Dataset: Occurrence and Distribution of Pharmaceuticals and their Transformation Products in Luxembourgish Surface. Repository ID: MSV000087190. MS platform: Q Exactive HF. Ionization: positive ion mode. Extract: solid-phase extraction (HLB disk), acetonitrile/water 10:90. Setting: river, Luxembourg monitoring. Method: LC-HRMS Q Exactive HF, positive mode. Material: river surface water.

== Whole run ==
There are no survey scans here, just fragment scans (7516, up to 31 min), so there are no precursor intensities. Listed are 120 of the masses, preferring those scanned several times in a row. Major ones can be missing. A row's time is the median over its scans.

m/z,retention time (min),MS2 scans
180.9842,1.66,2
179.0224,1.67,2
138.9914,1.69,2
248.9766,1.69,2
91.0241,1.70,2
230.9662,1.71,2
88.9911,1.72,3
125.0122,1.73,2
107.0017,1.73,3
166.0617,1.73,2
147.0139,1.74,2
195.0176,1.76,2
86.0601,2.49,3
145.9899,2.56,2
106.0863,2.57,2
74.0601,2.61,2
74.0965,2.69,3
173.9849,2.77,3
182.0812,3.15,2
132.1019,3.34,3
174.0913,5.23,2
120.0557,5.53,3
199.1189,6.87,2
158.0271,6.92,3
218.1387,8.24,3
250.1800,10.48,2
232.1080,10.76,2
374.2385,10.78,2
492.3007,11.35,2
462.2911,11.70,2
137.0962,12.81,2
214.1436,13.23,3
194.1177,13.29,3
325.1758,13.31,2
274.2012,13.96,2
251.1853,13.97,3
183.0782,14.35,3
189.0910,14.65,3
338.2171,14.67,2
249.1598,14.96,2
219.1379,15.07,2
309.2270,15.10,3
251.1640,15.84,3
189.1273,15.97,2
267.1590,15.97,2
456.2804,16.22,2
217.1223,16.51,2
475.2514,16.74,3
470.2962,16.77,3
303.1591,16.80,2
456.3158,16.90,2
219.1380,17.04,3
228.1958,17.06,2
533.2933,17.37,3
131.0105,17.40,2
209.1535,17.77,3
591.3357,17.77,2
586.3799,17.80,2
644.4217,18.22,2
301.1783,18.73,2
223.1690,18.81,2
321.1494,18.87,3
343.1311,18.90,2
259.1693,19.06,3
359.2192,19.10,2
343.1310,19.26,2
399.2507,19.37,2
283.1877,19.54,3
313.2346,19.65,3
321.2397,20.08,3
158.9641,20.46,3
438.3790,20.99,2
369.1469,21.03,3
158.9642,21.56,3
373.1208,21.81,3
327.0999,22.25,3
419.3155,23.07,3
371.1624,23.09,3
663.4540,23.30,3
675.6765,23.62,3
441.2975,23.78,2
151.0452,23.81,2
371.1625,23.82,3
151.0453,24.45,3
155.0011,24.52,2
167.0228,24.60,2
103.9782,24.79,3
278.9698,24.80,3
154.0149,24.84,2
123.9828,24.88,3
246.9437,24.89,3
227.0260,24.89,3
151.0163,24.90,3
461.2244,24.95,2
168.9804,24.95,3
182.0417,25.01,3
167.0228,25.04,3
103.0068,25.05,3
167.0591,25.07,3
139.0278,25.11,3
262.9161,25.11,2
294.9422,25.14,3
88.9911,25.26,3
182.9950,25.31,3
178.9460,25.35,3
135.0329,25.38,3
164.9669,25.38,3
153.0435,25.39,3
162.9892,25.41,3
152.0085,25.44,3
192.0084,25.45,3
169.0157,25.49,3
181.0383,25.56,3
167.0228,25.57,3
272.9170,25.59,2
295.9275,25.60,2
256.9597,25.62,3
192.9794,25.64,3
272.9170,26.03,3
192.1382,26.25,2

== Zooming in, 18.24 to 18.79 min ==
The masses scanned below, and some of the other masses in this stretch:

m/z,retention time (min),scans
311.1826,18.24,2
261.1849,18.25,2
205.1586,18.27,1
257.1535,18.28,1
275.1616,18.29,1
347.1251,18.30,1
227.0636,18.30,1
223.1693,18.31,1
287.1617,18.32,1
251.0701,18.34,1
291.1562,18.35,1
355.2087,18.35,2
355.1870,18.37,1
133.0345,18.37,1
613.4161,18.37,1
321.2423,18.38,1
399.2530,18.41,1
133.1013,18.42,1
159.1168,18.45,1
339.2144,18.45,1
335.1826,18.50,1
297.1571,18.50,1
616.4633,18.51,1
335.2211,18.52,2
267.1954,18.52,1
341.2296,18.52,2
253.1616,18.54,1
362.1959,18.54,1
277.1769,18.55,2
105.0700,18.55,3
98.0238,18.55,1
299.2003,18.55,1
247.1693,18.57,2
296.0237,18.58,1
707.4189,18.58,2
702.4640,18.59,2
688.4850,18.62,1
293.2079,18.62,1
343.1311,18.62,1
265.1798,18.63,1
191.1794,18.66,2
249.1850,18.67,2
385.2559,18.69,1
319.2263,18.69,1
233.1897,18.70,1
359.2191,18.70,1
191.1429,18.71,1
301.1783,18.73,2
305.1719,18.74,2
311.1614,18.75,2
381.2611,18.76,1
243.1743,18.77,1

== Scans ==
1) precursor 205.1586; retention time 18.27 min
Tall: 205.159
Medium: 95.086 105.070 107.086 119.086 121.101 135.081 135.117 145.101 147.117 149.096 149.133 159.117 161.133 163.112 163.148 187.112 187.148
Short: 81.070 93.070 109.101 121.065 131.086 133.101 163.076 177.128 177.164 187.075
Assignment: Composition C14H21O+; not identified further.
Fragment ions: m/z 205.159 C14H21O+ (precursor); m/z 187.148 C14H19+ (H2O lost); m/z 177.164 C13H21+ (CO lost); m/z 177.128 C12H17O+ (C2H4 lost); m/z 163.148 C12H19+ (C2H2O lost); m/z 163.112 C11H15O+ (C3H6 lost); m/z 161.133 C12H17+ (C2H4O lost); m/z 159.117 C12H15+ (C2H6O lost); m/z 149.133 C11H17+ (C3H4O lost); m/z 149.096 C10H13O+ (C4H8 lost); m/z 147.117 C11H15+ (C3H6O lost); m/z 145.101 C11H13+ (C3H8O lost); m/z 135.117 C10H15+ (C4H6O lost); m/z 135.081 C9H11O+ (C5H10 lost); m/z 133.101 C10H13+ (C4H8O lost); m/z 131.086 C10H11+ (C4H10O lost); m/z 121.101 C9H13+ (C5H8O lost); m/z 121.065 C8H9O+ (C6H12 lost); m/z 119.086 C9H11+ (C5H10O lost); m/z 109.101 C8H13+ (C6H8O lost); m/z 107.086 C8H11+ (C6H10O lost); m/z 105.070 C8H9+ (C6H12O lost); m/z 95.086 C7H11+ (C7H10O lost); m/z 93.070 C7H9+ (C7H12O lost); m/z 81.070 C6H9+ (C8H12O lost)

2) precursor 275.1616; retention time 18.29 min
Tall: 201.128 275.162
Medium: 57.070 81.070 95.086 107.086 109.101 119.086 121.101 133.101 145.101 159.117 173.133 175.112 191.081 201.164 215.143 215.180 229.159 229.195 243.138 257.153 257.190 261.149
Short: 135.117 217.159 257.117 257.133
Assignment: Composition C15H24NaO3+; not identified further. This ion alone may not settle the call.
Fragment ions: m/z 275.162 C15H24NaO3+ (precursor); m/z 217.159 C15H21O+; m/z 215.143 C15H19O+; m/z 201.164 C15H21+; m/z 201.128 C14H17O+; m/z 175.112 C12H15O+; m/z 173.133 C13H17+; m/z 159.117 C12H15+; m/z 145.101 C11H13+; m/z 135.117 C10H15+ (C5H9NaO3 lost); m/z 133.101 C10H13+ (C5H11NaO3 lost); m/z 121.101 C9H13+ (C6H11NaO3 lost); m/z 119.086 C9H11+ (C6H13NaO3 lost); m/z 109.101 C8H13+ (C7H11NaO3 lost); m/z 107.086 C8H11+ (C7H13NaO3 lost); m/z 95.086 C7H11+ (C8H13NaO3 lost); m/z 81.070 C6H9+ (C9H15NaO3 lost); m/z 57.070 C4H9+

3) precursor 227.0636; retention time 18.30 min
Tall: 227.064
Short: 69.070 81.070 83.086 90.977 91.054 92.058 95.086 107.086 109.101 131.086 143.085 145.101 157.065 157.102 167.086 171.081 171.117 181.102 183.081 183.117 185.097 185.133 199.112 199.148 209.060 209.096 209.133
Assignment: No formula scored well. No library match.

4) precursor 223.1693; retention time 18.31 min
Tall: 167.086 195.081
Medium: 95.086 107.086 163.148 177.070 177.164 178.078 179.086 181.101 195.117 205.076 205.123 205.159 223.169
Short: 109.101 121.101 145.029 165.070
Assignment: Ion formula probably C14H23O2+. Some main peaks are unassigned, so the spectrum may be mixed.

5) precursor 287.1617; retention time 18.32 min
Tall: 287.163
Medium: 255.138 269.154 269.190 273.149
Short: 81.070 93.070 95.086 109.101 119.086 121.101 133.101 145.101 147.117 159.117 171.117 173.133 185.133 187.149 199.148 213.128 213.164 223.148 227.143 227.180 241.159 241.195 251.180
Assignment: Composition C16H24NaO3+; not identified further. This ion alone may not settle the call.
Fragment ions: m/z 287.163 C16H24NaO3+ (precursor); m/z 227.143 C16H19O+; m/z 213.164 C16H21+; m/z 213.128 C15H17O+; m/z 199.148 C15H19+; m/z 187.149 C14H19+ (C2H5NaO3 lost); m/z 185.133 C14H17+; m/z 173.133 C13H17+ (C3H7NaO3 lost); m/z 171.117 C13H15+; m/z 159.117 C12H15+ (C4H9NaO3 lost); m/z 147.117 C11H15+ (C5H9NaO3 lost); m/z 145.101 C11H13+ (C5H11NaO3 lost); m/z 133.101 C10H13+ (C6H11NaO3 lost); m/z 121.101 C9H13+ (C7H11NaO3 lost); m/z 119.086 C9H11+ (C7H13NaO3 lost); m/z 109.101 C8H13+ (C8H11NaO3 lost); m/z 95.086 C7H11+ (C9H13NaO3 lost); m/z 93.070 C7H9+ (C9H15NaO3 lost); m/z 81.070 C6H9+

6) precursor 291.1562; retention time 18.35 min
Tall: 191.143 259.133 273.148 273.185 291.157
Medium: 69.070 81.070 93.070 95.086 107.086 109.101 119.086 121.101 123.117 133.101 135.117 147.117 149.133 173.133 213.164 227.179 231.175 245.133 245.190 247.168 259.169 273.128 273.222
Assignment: Likely formula C15H24O4 ([M+Na]+, ion C15H24NaO4+). A better scan would help confirm this.
Fragment ions: m/z 291.157 C15H24NaO4+ (precursor); m/z 247.168 C14H24NaO2+ (CO2 lost); m/z 191.143 C13H19O+ (C2H5NaO3 lost); m/z 173.133 C13H17+; m/z 149.133 C11H17+ (C4H7NaO4 lost); m/z 147.117 C11H15+ (C4H9NaO4 lost); m/z 135.117 C10H15+ (C5H9NaO4 lost); m/z 133.101 C10H13+ (C5H11NaO4 lost); m/z 123.117 C9H15+ (C6H9NaO4 lost); m/z 121.101 C9H13+ (C6H11NaO4 lost); m/z 119.086 C9H11+ (C6H13NaO4 lost); m/z 109.101 C8H13+ (C7H11NaO4 lost); m/z 107.086 C8H11+ (C7H13NaO4 lost); m/z 95.086 C7H11+ (C8H13NaO4 lost); m/z 93.070 C7H9+ (C8H15NaO4 lost); m/z 81.070 C6H9+; m/z 69.070 C5H9+

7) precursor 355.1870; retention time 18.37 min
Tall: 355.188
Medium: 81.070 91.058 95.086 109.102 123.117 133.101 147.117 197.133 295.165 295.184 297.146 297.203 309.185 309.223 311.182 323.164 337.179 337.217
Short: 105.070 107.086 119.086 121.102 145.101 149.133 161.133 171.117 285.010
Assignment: Likely formula C20H28O4 ([M+Na]+, ion C20H28NaO4+). A better scan would help confirm this.
Fragment ions: m/z 355.188 C20H28NaO4+ (precursor); m/z 337.179 C20H26NaO3+ (H2O lost); m/z 297.146 C17H22NaO3+ (C3H6O lost); m/z 197.133 C15H17+ (C5H11NaO4 lost); m/z 171.117 C13H15+ (C7H13NaO4 lost); m/z 161.133 C12H17+ (C8H11NaO4 lost); m/z 149.133 C11H17+; m/z 147.117 C11H15+; m/z 145.101 C11H13+; m/z 133.101 C10H13+; m/z 123.117 C9H15+; m/z 121.102 C9H13+; m/z 119.086 C9H11+; m/z 109.102 C8H13+; m/z 107.086 C8H11+; m/z 105.070 C8H9+; m/z 95.086 C7H11+; m/z 81.070 C6H9+

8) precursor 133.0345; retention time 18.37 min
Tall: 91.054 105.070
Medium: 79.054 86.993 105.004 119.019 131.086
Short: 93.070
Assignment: Likely magnesium adduct ion: MgC3H9O4+. A better scan would help confirm this.

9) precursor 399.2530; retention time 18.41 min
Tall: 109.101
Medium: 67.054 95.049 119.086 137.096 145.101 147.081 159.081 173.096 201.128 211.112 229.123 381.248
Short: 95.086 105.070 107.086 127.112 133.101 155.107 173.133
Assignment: [M+H]+ of C25H34O4; a weak lead is Apo-12a(2)-fucoxanthinal, CC(C=O)=CC=CC=C(C)C=CC=C(C)C(=O)CC12OC1(C)CC(O)CC2(C)C or something close to it.
Possible structures for C25H34O4 [M+H]+ (probability): Apo-12a(2)-fucoxanthinal, CC(C=O)=CC=CC=C(C)C=CC=C(C)C(=O)CC12OC1(C)CC(O)CC2(C)C: 0.26; CC(C=O)=CC=CC=C(C)C=CC=C(C)C(O)=CC(=O)C1(C)CC(O)CC1(C)C: 0.12; other: 0.62
Fragment ions: m/z 229.123 C15H17O2+ (C10H18O2 lost); m/z 211.112 C15H15O+ (C10H20O3 lost); m/z 201.128 C14H17O+ (C11H18O3 lost); m/z 173.133 C13H17+; m/z 173.096 C12H13O+; m/z 159.081 C11H11O+; m/z 155.107 C9H15O2+; m/z 147.081 C10H11O+; m/z 145.101 C11H13+; m/z 137.096 C9H13O+; m/z 133.101 C10H13+; m/z 127.112 C8H15O+; m/z 119.086 C9H11+; m/z 109.101 C8H13+; m/z 107.086 C8H11+; m/z 105.070 C8H9+; m/z 95.086 C7H11+; m/z 95.049 C6H7O+; m/z 67.054 C5H7+

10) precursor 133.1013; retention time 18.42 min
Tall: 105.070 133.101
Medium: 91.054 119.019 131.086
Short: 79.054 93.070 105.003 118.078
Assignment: Composition C10H13+; not identified further. May be an in-source fragment.
Fragment ions: m/z 133.101 C10H13+ (precursor); m/z 105.070 C8H9+ (C2H4 lost); m/z 93.070 C7H9+ (C3H4 lost); m/z 91.054 C7H7+ (C3H6 lost); m/z 79.054 C6H7+ (C4H6 lost)

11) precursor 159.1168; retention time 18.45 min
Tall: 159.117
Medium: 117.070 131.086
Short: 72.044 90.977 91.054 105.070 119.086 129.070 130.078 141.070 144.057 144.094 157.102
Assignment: Composition C12H15+; not identified further. May be an in-source fragment.
Fragment ions: m/z 159.117 C12H15+ (precursor); m/z 144.094 C11H12+•; m/z 131.086 C10H11+ (C2H4 lost); m/z 129.070 C10H9+ (C2H6 lost); m/z 119.086 C9H11+ (C3H4 lost); m/z 117.070 C9H9+ (C3H6 lost); m/z 105.070 C8H9+ (C4H6 lost); m/z 91.054 C7H7+ (C5H8 lost)

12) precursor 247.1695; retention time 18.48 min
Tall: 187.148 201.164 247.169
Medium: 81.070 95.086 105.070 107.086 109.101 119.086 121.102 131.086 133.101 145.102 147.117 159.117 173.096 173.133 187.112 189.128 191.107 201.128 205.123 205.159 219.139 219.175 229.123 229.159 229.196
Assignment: Composition C16H23O2+; not identified further.
Fragment ions: m/z 247.169 C16H23O2+ (precursor); m/z 229.159 C16H21O+ (H2O lost); m/z 219.175 C15H23O+ (CO lost); m/z 219.139 C14H19O2+ (C2H4 lost); m/z 205.159 C14H21O+ (C2H2O lost); m/z 205.123 C13H17O2+ (C3H6 lost); m/z 201.164 C15H21+ (CH2O2 lost); m/z 201.128 C14H17O+ (C2H6O lost); m/z 191.107 C12H15O2+ (C4H8 lost); m/z 189.128 C13H17O+ (C3H6O lost); m/z 187.148 C14H19+ (C2H4O2 lost); m/z 187.112 C13H15O+ (C3H8O lost); m/z 173.133 C13H17+ (C3H6O2 lost); m/z 173.096 C12H13O+ (C4H10O lost); m/z 159.117 C12H15+ (C4H8O2 lost); m/z 147.117 C11H15+ (C5H8O2 lost); m/z 145.102 C11H13+ (C5H10O2 lost); m/z 133.101 C10H13+ (C6H10O2 lost); m/z 131.086 C10H11+ (C6H12O2 lost); m/z 121.102 C9H13+ (C7H10O2 lost); m/z 119.086 C9H11+ (C7H12O2 lost); m/z 109.101 C8H13+ (C8H10O2 lost); m/z 107.086 C8H11+ (C8H12O2 lost); m/z 105.070 C8H9+ (C8H14O2 lost); m/z 95.086 C7H11+ (C9H12O2 lost); m/z 81.070 C6H9+ (C10H14O2 lost)

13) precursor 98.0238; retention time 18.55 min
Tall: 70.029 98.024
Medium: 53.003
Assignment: Composition C4H4NO2+; not identified further.
Fragment ions: m/z 98.024 C4H4NO2+ (precursor); m/z 70.029 C3H4NO+ (CO lost); m/z 53.003 C3HO+ (CH3NO lost)

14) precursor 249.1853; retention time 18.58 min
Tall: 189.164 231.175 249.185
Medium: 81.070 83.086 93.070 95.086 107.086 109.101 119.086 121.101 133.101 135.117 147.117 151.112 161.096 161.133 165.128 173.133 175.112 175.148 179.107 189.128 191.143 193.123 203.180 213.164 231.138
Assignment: Composition C16H25O2+; not identified further.
Fragment ions: m/z 249.185 C16H25O2+ (precursor); m/z 231.175 C16H23O+ (H2O lost); m/z 213.164 C16H21+ (2 H2O lost); m/z 203.180 C15H23+ (CH2O2 lost); m/z 193.123 C12H17O2+ (C4H8 lost); m/z 191.143 C13H19O+ (C3H6O lost); m/z 189.164 C14H21+ (C2H4O2 lost); m/z 189.128 C13H17O+ (C3H8O lost); m/z 179.107 C11H15O2+ (C5H10 lost); m/z 175.148 C13H19+ (C3H6O2 lost); m/z 175.112 C12H15O+ (C4H10O lost); m/z 173.133 C13H17+ (C3H8O2 lost); m/z 165.128 C11H17O+ (C5H8O lost); m/z 161.133 C12H17+ (C4H8O2 lost); m/z 161.096 C11H13O+ (C5H12O lost); m/z 151.112 C10H15O+ (C6H10O lost); m/z 147.117 C11H15+ (C5H10O2 lost); m/z 135.117 C10H15+ (C6H10O2 lost); m/z 133.101 C10H13+ (C6H12O2 lost); m/z 121.101 C9H13+ (C7H12O2 lost); m/z 119.086 C9H11+ (C7H14O2 lost); m/z 109.101 C8H13+ (C8H12O2 lost); m/z 107.086 C8H11+ (C8H14O2 lost); m/z 95.086 C7H11+ (C9H14O2 lost); m/z 93.070 C7H9+ (C9H16O2 lost); m/z 83.086 C6H11+ (C10H14O2 lost); m/z 81.070 C6H9+ (C10H16O2 lost)

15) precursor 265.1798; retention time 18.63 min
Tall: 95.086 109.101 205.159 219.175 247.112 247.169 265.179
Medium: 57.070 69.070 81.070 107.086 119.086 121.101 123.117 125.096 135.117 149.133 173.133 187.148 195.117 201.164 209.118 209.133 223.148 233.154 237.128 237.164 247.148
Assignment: Composition C16H25O3+; not identified further.
Fragment ions: m/z 265.179 C16H25O3+ (precursor); m/z 247.169 C16H23O2+ (H2O lost); m/z 233.154 C15H21O2+ (CH4O lost); m/z 219.175 C15H23O+ (CH2O2 lost); m/z 209.118 C12H17O3+ (C4H8 lost); m/z 205.159 C14H21O+ (C2H4O2 lost); m/z 201.164 C15H21+ (CH2O2 + H2O lost); m/z 195.117 C15H15+; m/z 187.148 C14H19+ (C2H6O3 lost); m/z 173.133 C13H17+ (C3H8O3 lost); m/z 149.133 C11H17+ (C5H8O3 lost); m/z 135.117 C10H15+ (C6H10O3 lost); m/z 125.096 C8H13O+ (C8H12O2 lost); m/z 123.117 C9H15+ (C7H10O3 lost); m/z 121.101 C9H13+ (C7H12O3 lost); m/z 119.086 C9H11+ (C7H14O3 lost); m/z 109.101 C8H13+ (C8H12O3 lost); m/z 107.086 C8H11+ (C8H14O3 lost); m/z 95.086 C7H11+ (C9H14O3 lost); m/z 81.070 C6H9+ (C10H16O3 lost); m/z 69.070 C5H9+ (C11H16O3 lost); m/z 57.070 C4H9+

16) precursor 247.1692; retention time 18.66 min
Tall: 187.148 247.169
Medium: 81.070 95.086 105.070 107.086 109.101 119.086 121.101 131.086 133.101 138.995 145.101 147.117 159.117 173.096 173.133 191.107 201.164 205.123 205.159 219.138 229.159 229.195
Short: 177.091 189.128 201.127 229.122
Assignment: Composition C16H23O2+; not identified further.
Fragment ions: m/z 247.169 C16H23O2+ (precursor); m/z 229.159 C16H21O+ (H2O lost); m/z 219.138 C14H19O2+ (C2H4 lost); m/z 205.159 C14H21O+ (C2H2O lost); m/z 205.123 C13H17O2+ (C3H6 lost); m/z 201.164 C15H21+ (CH2O2 lost); m/z 201.127 C14H17O+ (C2H6O lost); m/z 191.107 C12H15O2+ (C4H8 lost); m/z 189.128 C13H17O+ (C3H6O lost); m/z 187.148 C14H19+ (C2H4O2 lost); m/z 177.091 C11H13O2+ (C5H10 lost); m/z 173.133 C13H17+ (C3H6O2 lost); m/z 173.096 C12H13O+ (C4H10O lost); m/z 159.117 C12H15+ (C4H8O2 lost); m/z 147.117 C11H15+ (C5H8O2 lost); m/z 145.101 C11H13+ (C5H10O2 lost); m/z 133.101 C10H13+ (C6H10O2 lost); m/z 131.086 C10H11+ (C6H12O2 lost); m/z 121.101 C9H13+ (C7H10O2 lost); m/z 119.086 C9H11+ (C7H12O2 lost); m/z 109.101 C8H13+ (C8H10O2 lost); m/z 107.086 C8H11+ (C8H12O2 lost); m/z 105.070 C8H9+ (C8H14O2 lost); m/z 95.086 C7H11+ (C9H12O2 lost); m/z 81.070 C6H9+ (C10H14O2 lost)

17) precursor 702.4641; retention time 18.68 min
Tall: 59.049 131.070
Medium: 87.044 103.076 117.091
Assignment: Likely formula C33H64O14 ([M+NH4]+, ion C33H68NO14+).
Fragment ions: m/z 131.070 C6H11O3+; m/z 117.091 C6H13O2+; m/z 103.076 C5H11O2+; m/z 87.044 C4H7O2+; m/z 59.049 C3H7O+

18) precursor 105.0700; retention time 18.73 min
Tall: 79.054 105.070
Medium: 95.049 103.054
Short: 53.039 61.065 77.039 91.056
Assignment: Composition C8H9+; not identified further.
Fragment ions: m/z 105.070 C8H9+ (precursor); m/z 79.054 C6H7+ (C2H2 lost); m/z 77.039 C6H5+ (C2H4 lost); m/z 53.039 C4H5+ (C4H4 lost)

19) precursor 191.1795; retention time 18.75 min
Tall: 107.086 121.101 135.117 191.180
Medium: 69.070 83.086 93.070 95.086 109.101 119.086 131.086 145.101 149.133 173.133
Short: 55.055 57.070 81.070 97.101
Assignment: Composition C14H23+; not identified further.
Fragment ions: m/z 191.180 C14H23+ (precursor); m/z 149.133 C11H17+ (C3H6 lost); m/z 135.117 C10H15+ (C4H8 lost); m/z 121.101 C9H13+ (C5H10 lost); m/z 119.086 C9H11+ (C5H12 lost); m/z 109.101 C8H13+ (C6H10 lost); m/z 107.086 C8H11+ (C6H12 lost); m/z 97.101 C7H13+ (C7H10 lost); m/z 95.086 C7H11+ (C7H12 lost); m/z 93.070 C7H9+ (C7H14 lost); m/z 83.086 C6H11+ (C8H12 lost); m/z 81.070 C6H9+ (C8H14 lost); m/z 69.070 C5H9+ (C9H14 lost); m/z 57.070 C4H9+ (C10H14 lost); m/z 55.055 C4H7+ (C10H16 lost)

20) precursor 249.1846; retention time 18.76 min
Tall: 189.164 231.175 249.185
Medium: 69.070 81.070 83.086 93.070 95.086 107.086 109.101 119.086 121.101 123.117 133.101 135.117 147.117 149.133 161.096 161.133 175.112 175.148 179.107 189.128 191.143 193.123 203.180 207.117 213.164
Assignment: Composition C16H25O2+; not identified further.
Fragment ions: m/z 249.185 C16H25O2+ (precursor); m/z 231.175 C16H23O+ (H2O lost); m/z 213.164 C16H21+ (2 H2O lost); m/z 203.180 C15H23+ (CH2O2 lost); m/z 193.123 C12H17O2+ (C4H8 lost); m/z 191.143 C13H19O+ (C3H6O lost); m/z 189.164 C14H21+ (C2H4O2 lost); m/z 189.128 C13H17O+ (C3H8O lost); m/z 179.107 C11H15O2+ (C5H10 lost); m/z 175.148 C13H19+ (C3H6O2 lost); m/z 175.112 C12H15O+ (C4H10O lost); m/z 161.133 C12H17+ (C4H8O2 lost); m/z 161.096 C11H13O+ (C5H12O lost); m/z 149.133 C11H17+ (C5H8O2 lost); m/z 147.117 C11H15+ (C5H10O2 lost); m/z 135.117 C10H15+ (C6H10O2 lost); m/z 133.101 C10H13+ (C6H12O2 lost); m/z 123.117 C9H15+ (C7H10O2 lost); m/z 121.101 C9H13+ (C7H12O2 lost); m/z 119.086 C9H11+ (C7H14O2 lost); m/z 109.101 C8H13+ (C8H12O2 lost); m/z 107.086 C8H11+ (C8H14O2 lost); m/z 95.086 C7H11+ (C9H14O2 lost); m/z 93.070 C7H9+ (C9H16O2 lost); m/z 83.086 C6H11+ (C10H14O2 lost); m/z 81.070 C6H9+ (C10H16O2 lost); m/z 69.070 C5H9+ (C11H16O2 lost)

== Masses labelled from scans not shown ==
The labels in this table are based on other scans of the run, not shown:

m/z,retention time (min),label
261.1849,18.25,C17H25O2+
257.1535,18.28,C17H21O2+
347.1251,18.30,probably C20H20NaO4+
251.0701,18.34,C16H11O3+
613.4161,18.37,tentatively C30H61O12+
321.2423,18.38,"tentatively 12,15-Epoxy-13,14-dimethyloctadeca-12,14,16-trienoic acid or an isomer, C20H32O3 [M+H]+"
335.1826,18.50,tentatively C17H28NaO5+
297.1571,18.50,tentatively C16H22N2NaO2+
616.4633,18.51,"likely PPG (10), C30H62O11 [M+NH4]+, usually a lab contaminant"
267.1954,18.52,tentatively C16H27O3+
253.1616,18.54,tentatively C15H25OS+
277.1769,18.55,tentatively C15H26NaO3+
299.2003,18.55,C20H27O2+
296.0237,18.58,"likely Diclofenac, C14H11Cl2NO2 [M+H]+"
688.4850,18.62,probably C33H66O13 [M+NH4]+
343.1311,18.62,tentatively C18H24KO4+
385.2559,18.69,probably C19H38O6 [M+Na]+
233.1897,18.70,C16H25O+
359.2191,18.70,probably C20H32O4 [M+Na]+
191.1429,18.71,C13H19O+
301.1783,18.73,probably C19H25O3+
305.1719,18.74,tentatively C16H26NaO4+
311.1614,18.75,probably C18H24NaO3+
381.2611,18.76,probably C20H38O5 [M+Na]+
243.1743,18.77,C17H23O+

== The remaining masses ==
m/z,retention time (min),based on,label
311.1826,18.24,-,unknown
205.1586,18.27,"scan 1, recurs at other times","C14H21O+ (perhaps background, or a peak's tail)"
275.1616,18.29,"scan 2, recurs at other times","probably C15H24NaO3+ (perhaps background, or a peak's tail)"
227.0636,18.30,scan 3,unknown
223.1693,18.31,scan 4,tentatively C14H23O2+ (the spectrum may be mixed)
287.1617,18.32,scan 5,probably C16H24NaO3+
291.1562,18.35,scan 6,probably C15H24O4 [M+Na]+
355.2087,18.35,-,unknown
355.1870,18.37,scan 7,probably C20H28O4 [M+Na]+
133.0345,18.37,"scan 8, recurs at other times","probably a magnesium adduct ion (perhaps background, or a peak's tail)"
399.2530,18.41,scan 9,"tentatively Apo-12a(2)-fucoxanthinal or an isomer, C25H34O4 [M+H]+"
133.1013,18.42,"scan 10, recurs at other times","C10H13+ (perhaps background, or a peak's tail)"
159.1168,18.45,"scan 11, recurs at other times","C12H15+ (perhaps background, or a peak's tail)"
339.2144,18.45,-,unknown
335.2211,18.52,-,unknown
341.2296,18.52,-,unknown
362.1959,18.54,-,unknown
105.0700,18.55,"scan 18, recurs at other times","C8H9+ (perhaps background, or a peak's tail)"
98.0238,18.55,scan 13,C4H4NO2+
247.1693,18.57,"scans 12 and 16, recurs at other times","C16H23O2+ (perhaps background, or a peak's tail)"
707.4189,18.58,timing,probably [M+Na]+ of the molecule that gives 702.4640 (C33H64O14)
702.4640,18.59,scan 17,probably C33H64O14 [M+NH4]+
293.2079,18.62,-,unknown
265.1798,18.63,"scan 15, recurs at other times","C16H25O3+ (perhaps background, or a peak's tail)"
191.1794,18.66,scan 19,C14H23+
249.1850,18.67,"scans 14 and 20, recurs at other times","C16H25O2+ (perhaps background, or a peak's tail)"
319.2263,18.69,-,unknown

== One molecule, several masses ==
- At 18.59 min, 2 masses probably come from one molecule, C33H64O14: 702.4640 [M+NH4]+ and 707.4189 [M+Na]+.